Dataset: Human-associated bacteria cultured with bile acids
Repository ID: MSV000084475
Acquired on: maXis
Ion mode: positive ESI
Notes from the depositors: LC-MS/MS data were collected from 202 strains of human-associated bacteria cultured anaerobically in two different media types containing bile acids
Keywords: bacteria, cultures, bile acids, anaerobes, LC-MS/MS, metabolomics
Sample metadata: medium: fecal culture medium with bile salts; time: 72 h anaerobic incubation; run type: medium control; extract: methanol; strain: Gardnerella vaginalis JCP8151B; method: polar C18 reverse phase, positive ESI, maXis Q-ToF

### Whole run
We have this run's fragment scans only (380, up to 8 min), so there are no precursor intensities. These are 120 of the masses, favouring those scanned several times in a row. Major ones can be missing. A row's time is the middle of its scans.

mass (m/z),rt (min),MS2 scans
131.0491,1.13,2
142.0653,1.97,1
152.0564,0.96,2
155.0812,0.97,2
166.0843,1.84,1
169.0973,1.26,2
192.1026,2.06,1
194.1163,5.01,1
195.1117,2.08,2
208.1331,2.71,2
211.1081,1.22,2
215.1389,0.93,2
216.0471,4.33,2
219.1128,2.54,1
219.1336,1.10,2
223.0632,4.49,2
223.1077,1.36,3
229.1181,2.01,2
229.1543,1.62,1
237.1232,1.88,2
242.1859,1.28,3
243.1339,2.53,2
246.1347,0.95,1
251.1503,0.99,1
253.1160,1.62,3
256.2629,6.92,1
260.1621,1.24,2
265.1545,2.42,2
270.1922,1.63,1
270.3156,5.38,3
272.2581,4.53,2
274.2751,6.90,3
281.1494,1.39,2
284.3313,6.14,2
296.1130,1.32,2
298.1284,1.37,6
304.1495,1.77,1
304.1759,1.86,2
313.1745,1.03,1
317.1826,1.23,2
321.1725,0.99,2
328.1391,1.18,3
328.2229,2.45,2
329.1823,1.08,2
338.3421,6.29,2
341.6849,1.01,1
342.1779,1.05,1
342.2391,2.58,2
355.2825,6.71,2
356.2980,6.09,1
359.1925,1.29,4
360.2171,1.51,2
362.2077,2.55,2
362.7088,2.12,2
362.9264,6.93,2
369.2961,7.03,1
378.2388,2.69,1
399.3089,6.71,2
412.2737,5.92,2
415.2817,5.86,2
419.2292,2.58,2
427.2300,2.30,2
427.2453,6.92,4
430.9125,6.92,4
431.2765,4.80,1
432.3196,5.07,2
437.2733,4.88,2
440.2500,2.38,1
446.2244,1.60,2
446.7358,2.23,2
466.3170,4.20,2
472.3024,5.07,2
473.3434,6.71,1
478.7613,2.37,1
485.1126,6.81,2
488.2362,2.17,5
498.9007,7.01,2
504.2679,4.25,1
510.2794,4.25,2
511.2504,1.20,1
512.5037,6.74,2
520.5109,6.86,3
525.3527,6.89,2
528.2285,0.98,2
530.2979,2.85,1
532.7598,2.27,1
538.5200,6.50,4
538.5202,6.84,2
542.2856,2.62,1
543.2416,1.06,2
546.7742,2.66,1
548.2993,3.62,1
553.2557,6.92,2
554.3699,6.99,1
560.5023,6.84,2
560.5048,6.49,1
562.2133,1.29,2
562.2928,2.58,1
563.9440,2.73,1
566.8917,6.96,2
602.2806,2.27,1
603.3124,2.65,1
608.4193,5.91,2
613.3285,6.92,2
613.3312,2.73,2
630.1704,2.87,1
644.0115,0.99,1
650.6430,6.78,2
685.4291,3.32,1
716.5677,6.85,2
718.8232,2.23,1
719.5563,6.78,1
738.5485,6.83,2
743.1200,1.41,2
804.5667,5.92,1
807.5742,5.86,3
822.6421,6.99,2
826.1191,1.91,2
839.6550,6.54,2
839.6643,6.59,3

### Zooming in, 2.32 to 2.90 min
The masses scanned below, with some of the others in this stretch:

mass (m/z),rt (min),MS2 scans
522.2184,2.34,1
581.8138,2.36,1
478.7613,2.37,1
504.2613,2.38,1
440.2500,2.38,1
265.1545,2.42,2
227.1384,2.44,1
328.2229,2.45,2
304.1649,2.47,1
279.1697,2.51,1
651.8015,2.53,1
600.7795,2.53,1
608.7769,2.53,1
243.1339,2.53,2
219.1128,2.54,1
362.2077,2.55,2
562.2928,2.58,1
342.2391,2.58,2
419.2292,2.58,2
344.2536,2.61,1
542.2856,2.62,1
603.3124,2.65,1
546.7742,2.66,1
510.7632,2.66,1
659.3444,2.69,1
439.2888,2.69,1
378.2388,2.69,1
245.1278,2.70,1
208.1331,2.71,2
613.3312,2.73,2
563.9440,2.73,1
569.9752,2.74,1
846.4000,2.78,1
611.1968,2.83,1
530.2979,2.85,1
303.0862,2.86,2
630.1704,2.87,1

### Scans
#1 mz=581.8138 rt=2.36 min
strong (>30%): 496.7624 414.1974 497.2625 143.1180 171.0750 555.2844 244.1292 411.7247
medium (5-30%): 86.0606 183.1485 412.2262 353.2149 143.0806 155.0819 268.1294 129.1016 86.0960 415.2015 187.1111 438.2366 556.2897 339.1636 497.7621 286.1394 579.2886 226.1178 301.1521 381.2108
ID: Fragments with one fitting formula: 143.1180 C7H15N2O+, 143.0806 C6H11N2O2+, 86.0960 C5H12N+, 86.0606 C4H8NO+.

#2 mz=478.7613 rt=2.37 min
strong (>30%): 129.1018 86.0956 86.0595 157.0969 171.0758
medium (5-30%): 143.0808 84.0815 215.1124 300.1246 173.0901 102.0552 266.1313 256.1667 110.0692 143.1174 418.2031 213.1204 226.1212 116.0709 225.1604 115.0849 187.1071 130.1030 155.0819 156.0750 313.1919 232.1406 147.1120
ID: Fragments with one fitting formula: 171.0758 C7H11N2O3+, 147.1120 C6H15N2O2+, 143.0808 C6H11N2O2+, 116.0709 C5H10NO2+, 102.0552 C4H8NO2+, 86.0956 C5H12N+, 86.0595 C4H8NO+, 84.0815 C5H10N+. Often a marker: 86.0956 (leucine or isoleucine immonium), 84.0815 (lysine or pipecolate immonium); isomers are possible.

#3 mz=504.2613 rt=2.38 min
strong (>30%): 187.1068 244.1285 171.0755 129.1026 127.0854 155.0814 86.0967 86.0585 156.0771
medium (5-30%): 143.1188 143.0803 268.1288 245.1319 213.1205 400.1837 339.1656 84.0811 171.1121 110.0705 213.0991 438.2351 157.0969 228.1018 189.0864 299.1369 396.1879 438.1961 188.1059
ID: Fragments with one fitting formula: 171.0755 C7H11N2O3+, 129.1026 C6H13N2O+, 110.0705 C5H8N3+, 86.0967 C5H12N+, 84.0811 C5H10N+. Often a marker: 110.0705 (histidine immonium), 86.0967 (leucine or isoleucine immonium), 84.0811 (lysine or pipecolate immonium); isomers are possible.

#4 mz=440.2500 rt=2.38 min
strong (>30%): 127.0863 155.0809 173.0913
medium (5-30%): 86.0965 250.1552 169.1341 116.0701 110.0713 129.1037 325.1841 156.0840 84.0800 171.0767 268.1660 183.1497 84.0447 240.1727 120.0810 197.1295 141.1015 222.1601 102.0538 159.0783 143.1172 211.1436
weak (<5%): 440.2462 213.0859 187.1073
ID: Tentatively CC(C)CC(NC(=O)C1CCCN1C(=O)CN)C(=O)NCC(=O)N1CCCC1C(=O)O or a related isomer (C20H33N5O6, [M+H]+). Class: Polypeptides.
Ranked candidates for C20H33N5O6 [M+H]+: CC(C)CC(NC(=O)C1CCCN1C(=O)CN)C(=O)NCC(=O)N1CCCC1C(=O)O: 39%; CCC(C)C(NC(=O)C1CCCN1C(=O)CN)C(=O)NCC(=O)N1CCCC1C(=O)O: 15%; none of these: 46%
Annotated peaks: 84.0447 C4H6NO+; 84.0800 C5H10N+; 86.0965 C5H12N+; 110.0713 C5H8N3+; 116.0701 C5H10NO2+; 120.0810 C8H10N+; 127.0863 C6H11N2O+; 141.1015 C7H13N2O+; 143.1172 C7H15N2O+; 155.0809 C7H11N2O2+; 169.1341 C9H17N2O+; 171.0767 C7H11N2O3+; 173.0913 C7H13N2O3+; 183.1497 C10H19N2O+; 187.1073 C8H15N2O3+; 211.1436 C11H19N2O2+; 213.0859 C9H13N2O4+; 222.1601 C12H20N3O+; 250.1552 C13H20N3O2+ (C7H14N2O4 lost); 268.1660 C13H22N3O3+ (C7H12N2O3 lost); 440.2462 precursor

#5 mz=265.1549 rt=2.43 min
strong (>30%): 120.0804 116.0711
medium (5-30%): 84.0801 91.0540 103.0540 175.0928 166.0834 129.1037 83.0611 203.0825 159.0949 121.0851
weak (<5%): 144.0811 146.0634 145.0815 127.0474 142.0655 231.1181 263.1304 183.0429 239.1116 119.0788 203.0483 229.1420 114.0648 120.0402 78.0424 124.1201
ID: C14H21N2O3+; most likely C14H20N2O3 as [M+H]+. No structure assigned. Class: Carboxylic acids and derivatives.
Annotated peaks: 83.0611 C4H7N2+ (C10H14O3 lost); 84.0801 C5H10N+ (C9H11NO3 lost); 91.0540 C7H7+ (C7H14N2O3 lost); 103.0540 C8H7+ (C6H14N2O3 lost); 116.0711 C5H10NO2+ (C9H11NO lost); 120.0804 C8H10N+ (C6H11NO3 lost); 144.0811 C10H10N+ (C4H11NO3 lost)

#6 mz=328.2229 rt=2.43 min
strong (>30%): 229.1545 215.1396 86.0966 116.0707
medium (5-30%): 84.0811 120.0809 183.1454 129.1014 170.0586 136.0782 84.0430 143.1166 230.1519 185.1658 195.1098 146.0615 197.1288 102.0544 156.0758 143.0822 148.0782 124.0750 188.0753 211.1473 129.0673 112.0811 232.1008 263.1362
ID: C16H30N3O4+; most likely C16H29N3O4 as [M+H]+. No structure assigned.
Ranked candidates for C16H29N3O4 [M+H]+: CCC(C)C(NC(=O)C1CCCN1C(=O)C(N)C(C)C)C(=O)O: 24%; Diprotin B, CC(C)CC(NC(=O)C1CCCN1C(=O)C(N)C(C)C)C(=O)O: 17%; Ile-Pro-Val, CCC(C)C(N)C(=O)N1CCCC1C(=O)NC(C(=O)O)C(C)C: 7%; none of these: 52%
Annotated peaks: 84.0811 C5H10N+; 86.0966 C5H12N+; 102.0544 C4H8NO2+; 116.0707 C5H10NO2+; 120.0809 C8H10N+; 124.0750 C7H10NO+; 129.1014 C6H13N2O+ (C10H17NO3 lost); 143.0822 C6H11N2O2+ (C10H19NO2 lost); 156.0758 C6H10N3O2+ (C10H20O2 lost); 197.1288 C10H17N2O2+ (C6H13NO2 lost); 215.1396 C10H19N2O3+ (C6H11NO lost); 229.1545 C11H21N2O3+ (C5H9NO lost)

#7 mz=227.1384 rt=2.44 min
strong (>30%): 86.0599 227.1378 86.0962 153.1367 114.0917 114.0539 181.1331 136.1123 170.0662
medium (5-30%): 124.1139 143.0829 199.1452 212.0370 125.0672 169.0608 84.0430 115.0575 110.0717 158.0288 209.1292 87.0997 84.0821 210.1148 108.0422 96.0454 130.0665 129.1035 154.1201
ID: [M+H]+ of C11H18N2O3; probably cyclo(L-Leu-L-4-Hyp), CC(C)CC1NC(=O)C2CC(O)CN2C1=O or a near isomer. Class: Carboxylic acids and derivatives.
Ranked candidates for C11H18N2O3 [M+H]+: cyclo(L-Leu-L-4-Hyp), CC(C)CC1NC(=O)C2CC(O)CN2C1=O: 25%; CC(C)CC1NC(=O)C2C(O)CCN2C1=O: 13%; CCC(C)C1NC(=O)C2CC(O)CN2C1=O: 5%; none of these: 57%
Annotated peaks: 86.0599 C4H8NO+ (C7H11NO2 lost); 86.0962 C5H12N+ (C6H7NO3 lost); 114.0539 C5H8NO2+ (C6H11NO lost); 114.0917 C6H12NO+ (C5H7NO2 lost); 136.1123 C9H14N+ (C2H5NO3 lost); 169.0608 C7H9N2O3+ (C4H10 lost); 181.1331 C10H17N2O+ (CH2O2 lost); 209.1292 C11H17N2O2+ (H2O lost); 227.1378 precursor

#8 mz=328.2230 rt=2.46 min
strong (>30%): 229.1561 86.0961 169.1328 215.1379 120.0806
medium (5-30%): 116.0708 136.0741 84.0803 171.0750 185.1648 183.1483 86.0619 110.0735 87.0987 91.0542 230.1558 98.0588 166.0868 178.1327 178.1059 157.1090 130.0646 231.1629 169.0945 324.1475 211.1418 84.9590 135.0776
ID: Composition C16H30N3O4+; not identified further.
Ranked candidates for C16H29N3O4 [M+H]+: Diprotin B, CC(C)CC(NC(=O)C1CCCN1C(=O)C(N)C(C)C)C(=O)O: 7%; Ile-Val-Pro, CCC(C)C(N)C(=O)NC(C(=O)N1CCCC1C(=O)O)C(C)C: 6%; Val-Leu-Pro, CC(C)CC(NC(=O)C(N)C(C)C)C(=O)N1CCCC1C(=O)O: 4%; CC=C(NC(=O)C(N)CC(C)C)C(=O)NC(C(=O)O)C(C)CC (in silico): 3%; none of these: 80%
Annotated peaks: 84.0803 C5H10N+; 86.0961 C5H12N+; 91.0542 C7H7+; 116.0708 C5H10NO2+; 120.0806 C8H10N+; 130.0646 C9H8N+; 166.0868 C9H12NO2+ (C7H18N2O2 lost); 169.1328 C9H17N2O+ (C7H13NO3 lost); 178.1327 C10H16N3+ (C6H14O4 lost); 183.1483 C10H19N2O+ (C6H11NO3 lost); 185.1648 C10H21N2O+ (C6H9NO3 lost); 215.1379 C10H19N2O3+ (C6H11NO lost); 229.1561 C14H19N3+•

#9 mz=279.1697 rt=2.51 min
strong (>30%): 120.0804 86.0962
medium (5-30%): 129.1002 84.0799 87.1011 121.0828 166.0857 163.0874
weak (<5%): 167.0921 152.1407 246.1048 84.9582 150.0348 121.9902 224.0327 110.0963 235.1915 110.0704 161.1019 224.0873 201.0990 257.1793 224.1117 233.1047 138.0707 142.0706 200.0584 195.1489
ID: C15H23N2O3+; most likely C15H22N2O3 as [M+H]+. No structure assigned. Class: Carboxylic acids and derivatives. A better scan would help confirm this.
Ranked candidates for C15H22N2O3 [M+H]+: H-Leu-Phe-OH, CC(C)CC(N)C(=O)NC(Cc1ccccc1)C(=O)O: 8%; H-Ile-Phe, CCC(C)C(N)C(=O)NC(Cc1ccccc1)C(=O)O: 7%; none of these: 85%
Annotated peaks: 84.0799 C5H10N+ (C10H13NO3 lost); 86.0962 C5H12N+ (C10H11NO3 lost); 120.0804 C8H10N+ (C7H13NO3 lost); 166.0857 C9H12NO2+ (C6H11NO lost)

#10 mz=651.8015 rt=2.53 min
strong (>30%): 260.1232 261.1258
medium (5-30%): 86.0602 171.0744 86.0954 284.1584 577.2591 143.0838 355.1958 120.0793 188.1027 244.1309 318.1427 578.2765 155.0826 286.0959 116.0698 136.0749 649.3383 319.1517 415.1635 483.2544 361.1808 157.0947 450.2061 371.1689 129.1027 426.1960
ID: Fragments with one fitting formula: 129.1027 C6H13N2O+, 116.0698 C5H10NO2+, 86.0954 C5H12N+, 86.0602 C4H8NO+. Often a marker: 86.0954 (leucine or isoleucine immonium); isomers are possible.

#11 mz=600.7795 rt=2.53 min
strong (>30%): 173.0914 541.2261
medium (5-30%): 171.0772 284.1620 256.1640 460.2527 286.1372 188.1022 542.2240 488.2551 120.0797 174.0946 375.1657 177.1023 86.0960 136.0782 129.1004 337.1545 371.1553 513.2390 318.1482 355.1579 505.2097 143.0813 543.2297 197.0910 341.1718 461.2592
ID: Fragments with one fitting formula: 173.0914 C7H13N2O3+, 143.0813 C6H11N2O2+, 120.0797 C8H10N+, 86.0960 C5H12N+.

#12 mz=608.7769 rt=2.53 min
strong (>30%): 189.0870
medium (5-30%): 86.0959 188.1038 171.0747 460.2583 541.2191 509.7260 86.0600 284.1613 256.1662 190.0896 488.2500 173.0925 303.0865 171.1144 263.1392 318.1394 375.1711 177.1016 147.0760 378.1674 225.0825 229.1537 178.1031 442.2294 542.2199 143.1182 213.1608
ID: Fragments with one fitting formula: 147.0760 C5H11N2O3+, 143.1182 C7H15N2O+, 86.0959 C5H12N+, 86.0600 C4H8NO+. Often a marker: 86.0959 (leucine or isoleucine immonium); isomers are possible.

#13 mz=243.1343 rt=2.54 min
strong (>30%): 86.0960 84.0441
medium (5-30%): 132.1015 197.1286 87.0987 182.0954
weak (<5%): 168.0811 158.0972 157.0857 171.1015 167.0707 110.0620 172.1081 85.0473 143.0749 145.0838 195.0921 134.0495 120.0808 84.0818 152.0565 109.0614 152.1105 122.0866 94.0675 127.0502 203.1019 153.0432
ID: Composition C11H19N2O4+; not identified further. Class: Carboxylic acids and derivatives.
Annotated peaks: 84.0441 C4H6NO+ (C7H13NO3 lost); 86.0960 C5H12N+ (C6H7NO4 lost); 132.1015 C6H14NO2+ (C5H5NO2 lost); 197.1286 C10H17N2O2+ (CH2O2 lost)

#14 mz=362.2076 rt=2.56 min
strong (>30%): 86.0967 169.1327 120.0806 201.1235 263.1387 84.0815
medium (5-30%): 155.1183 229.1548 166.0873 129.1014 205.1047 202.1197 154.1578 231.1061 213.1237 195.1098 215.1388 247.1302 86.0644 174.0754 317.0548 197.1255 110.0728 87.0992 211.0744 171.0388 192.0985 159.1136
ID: Best ion formula, uncertain: C19H28N3O4+.
Annotated peaks: 84.0815 C5H10N+; 86.0967 C5H12N+; 120.0806 C8H10N+; 129.1014 C6H13N2O+; 155.1183 C8H15N2O+; 169.1327 C9H17N2O+ (C10H11NO3 lost); 171.0388 C6H7N2O4+ (C13H21N lost); 174.0754 C7H12NO4+ (C12H16N2 lost); 192.0985 C6H14N3O4+ (C13H14 lost); 201.1235 C9H17N2O3+ (C10H11NO lost); 213.1237 C10H17N2O3+ (C9H11NO lost); 215.1388 C10H19N2O3+ (C9H9NO lost); 229.1548 C11H21N2O3+ (C8H7NO lost); 247.1302 C13H17N3O2+•; 263.1387 C14H19N2O3+ (C5H9NO lost)

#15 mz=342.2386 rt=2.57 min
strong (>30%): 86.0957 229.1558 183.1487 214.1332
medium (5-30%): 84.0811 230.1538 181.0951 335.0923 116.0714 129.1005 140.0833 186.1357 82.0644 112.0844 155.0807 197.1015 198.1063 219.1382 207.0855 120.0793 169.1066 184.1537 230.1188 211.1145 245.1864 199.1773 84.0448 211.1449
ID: C17H32N3O4+; most likely C17H31N3O4 as [M+H]+. No structure assigned.
Ranked candidates for C17H31N3O4 [M+H]+: Ile-Ile-Pro, CCC(C)C(N)C(=O)NC(C(=O)N1CCCC1C(=O)O)C(C)CC: 14%; Leu-Ile-Pro, CCC(C)C(NC(=O)C(N)CC(C)C)C(=O)N1CCCC1C(=O)O: 9%; diprotin A, CCC(C)C(N)C(=O)N1CCCC1C(=O)NC(C(=O)O)C(C)CC: 9%; Leu-Pro-Ile, CCC(C)C(NC(=O)C1CCCN1C(=O)C(N)CC(C)C)C(=O)O: 7%; Leu-Leu-Pro, CC(C)CC(N)C(=O)NC(CC(C)C)C(=O)N1CCCC1C(=O)O: 6%; none of these: 55%
Annotated peaks: 82.0644 C5H8N+; 84.0448 C4H6NO+; 84.0811 C5H10N+; 86.0957 C5H12N+; 116.0714 C5H10NO2+; 155.0807 C7H11N2O2+ (C10H21NO2 lost); 183.1487 C10H19N2O+ (C7H13NO3 lost); 211.1449 C11H19N2O2+ (C6H13NO2 lost); 219.1382 C14H19O2+; 229.1558 C14H19N3+•; 230.1538 C15H20NO+; 245.1864 C12H25N2O3+ (C5H7NO lost)

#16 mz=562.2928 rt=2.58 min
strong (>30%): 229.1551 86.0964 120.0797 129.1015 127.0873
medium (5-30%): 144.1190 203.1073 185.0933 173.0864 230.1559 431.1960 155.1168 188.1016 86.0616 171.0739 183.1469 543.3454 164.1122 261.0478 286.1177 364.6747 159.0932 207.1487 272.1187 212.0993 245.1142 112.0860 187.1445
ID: C24H44N5O8S+; most likely C24H43N5O8S as [M+H]+. No structure assigned. A better scan would help confirm this.
Annotated peaks: 86.0964 C5H12N+; 112.0860 C5H10N3+; 120.0797 C8H10N+; 127.0873 C6H11N2O+; 129.1015 C6H13N2O+; 155.1168 C8H15N2O+; 171.0739 C5H9N5O2+•; 187.1445 C9H19N2O2+; 188.1016 C7H14N3O3+; 203.1073 C13H15O2+; 207.1487 C12H19N2O+; 229.1551 C11H21N2O3+; 245.1142 C10H17N2O5+; 261.0478 C16H9N2S+; 431.1960 C18H31N4O6S+ (C6H13NO2 lost)

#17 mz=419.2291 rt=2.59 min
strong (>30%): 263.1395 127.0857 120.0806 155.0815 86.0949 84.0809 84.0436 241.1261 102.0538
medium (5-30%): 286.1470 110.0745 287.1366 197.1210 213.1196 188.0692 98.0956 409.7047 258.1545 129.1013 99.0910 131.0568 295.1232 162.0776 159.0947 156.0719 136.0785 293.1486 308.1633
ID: Best ion formula, uncertain: C21H31N4O5+.
Annotated peaks: 84.0436 C4H6NO+; 84.0809 C5H10N+; 98.0956 C6H12N+; 99.0910 C5H11N2+; 120.0806 C8H10N+; 127.0857 C6H11N2O+; 129.1013 C6H13N2O+; 155.0815 C7H11N2O2+; 162.0776 C9H10N2O+•; 213.1196 C5H17N4O5+; 263.1395 C14H19N2O3+ (C7H12N2O2 lost); 286.1470 C20H18N2+•; 293.1486 C15H21N2O4+ (C6H10N2O lost); 308.1633 C20H22NO2+

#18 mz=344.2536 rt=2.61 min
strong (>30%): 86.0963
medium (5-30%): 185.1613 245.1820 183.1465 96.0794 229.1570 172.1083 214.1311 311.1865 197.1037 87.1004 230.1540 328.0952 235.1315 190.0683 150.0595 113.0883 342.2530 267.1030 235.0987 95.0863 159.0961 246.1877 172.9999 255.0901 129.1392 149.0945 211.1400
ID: Best ion formula, uncertain: C17H34N3O4+.
Annotated peaks: 86.0963 C5H12N+; 95.0863 C7H11+; 129.1392 C7H17N2+; 172.1083 C7H14N3O2+ (C10H20O2 lost); 230.1540 C15H20NO+

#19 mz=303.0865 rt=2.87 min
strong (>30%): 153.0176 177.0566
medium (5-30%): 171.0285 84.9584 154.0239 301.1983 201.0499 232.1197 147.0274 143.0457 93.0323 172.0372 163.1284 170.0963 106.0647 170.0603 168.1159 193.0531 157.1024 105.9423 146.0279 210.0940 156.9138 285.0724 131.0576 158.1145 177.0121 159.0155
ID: Composition C16H15O6+; not identified further.
Annotated peaks: 153.0176 C7H5O4+ (C9H10O2 lost); 171.0285 C7H7O5+ (C9H8O lost)

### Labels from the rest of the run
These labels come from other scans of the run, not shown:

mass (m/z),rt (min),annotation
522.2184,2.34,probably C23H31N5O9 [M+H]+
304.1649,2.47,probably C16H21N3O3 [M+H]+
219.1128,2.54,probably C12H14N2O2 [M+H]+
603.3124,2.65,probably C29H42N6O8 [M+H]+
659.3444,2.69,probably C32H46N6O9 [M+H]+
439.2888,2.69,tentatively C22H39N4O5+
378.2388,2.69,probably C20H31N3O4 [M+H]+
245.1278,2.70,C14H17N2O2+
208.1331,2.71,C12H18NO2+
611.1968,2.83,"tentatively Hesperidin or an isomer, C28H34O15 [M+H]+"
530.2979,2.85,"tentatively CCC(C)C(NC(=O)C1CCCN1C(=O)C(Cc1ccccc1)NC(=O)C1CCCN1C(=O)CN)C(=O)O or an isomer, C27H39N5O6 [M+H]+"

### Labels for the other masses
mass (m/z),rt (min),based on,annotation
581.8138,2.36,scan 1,unknown
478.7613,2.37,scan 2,unknown
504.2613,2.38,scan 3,unknown
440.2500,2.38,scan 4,"tentatively CC(C)CC(NC(=O)C1CCCN1C(=O)CN)C(=O)NCC(=O)N1CCCC1C(=O)O or an isomer, C20H33N5O6 [M+H]+"
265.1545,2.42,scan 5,probably C14H20N2O3 [M+H]+
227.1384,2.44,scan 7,"likely cyclo(L-Leu-L-4-Hyp) or an isomer, C11H18N2O3 [M+H]+"
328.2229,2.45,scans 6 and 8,probably C16H29N3O4 [M+H]+
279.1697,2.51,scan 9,probably C15H22N2O3 [M+H]+
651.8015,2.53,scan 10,unknown
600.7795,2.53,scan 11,unknown
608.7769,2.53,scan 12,unknown
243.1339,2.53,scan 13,C11H19N2O4+
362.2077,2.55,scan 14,tentatively C19H28N3O4+
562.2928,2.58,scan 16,probably C24H43N5O8S [M+H]+
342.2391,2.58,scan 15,probably C17H31N3O4 [M+H]+
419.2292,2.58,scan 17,tentatively C21H31N4O5+
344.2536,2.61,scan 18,tentatively C17H34N3O4+
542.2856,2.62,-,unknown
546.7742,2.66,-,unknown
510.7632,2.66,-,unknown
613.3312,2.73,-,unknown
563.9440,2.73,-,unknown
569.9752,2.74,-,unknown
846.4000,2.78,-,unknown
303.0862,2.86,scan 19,C16H15O6+
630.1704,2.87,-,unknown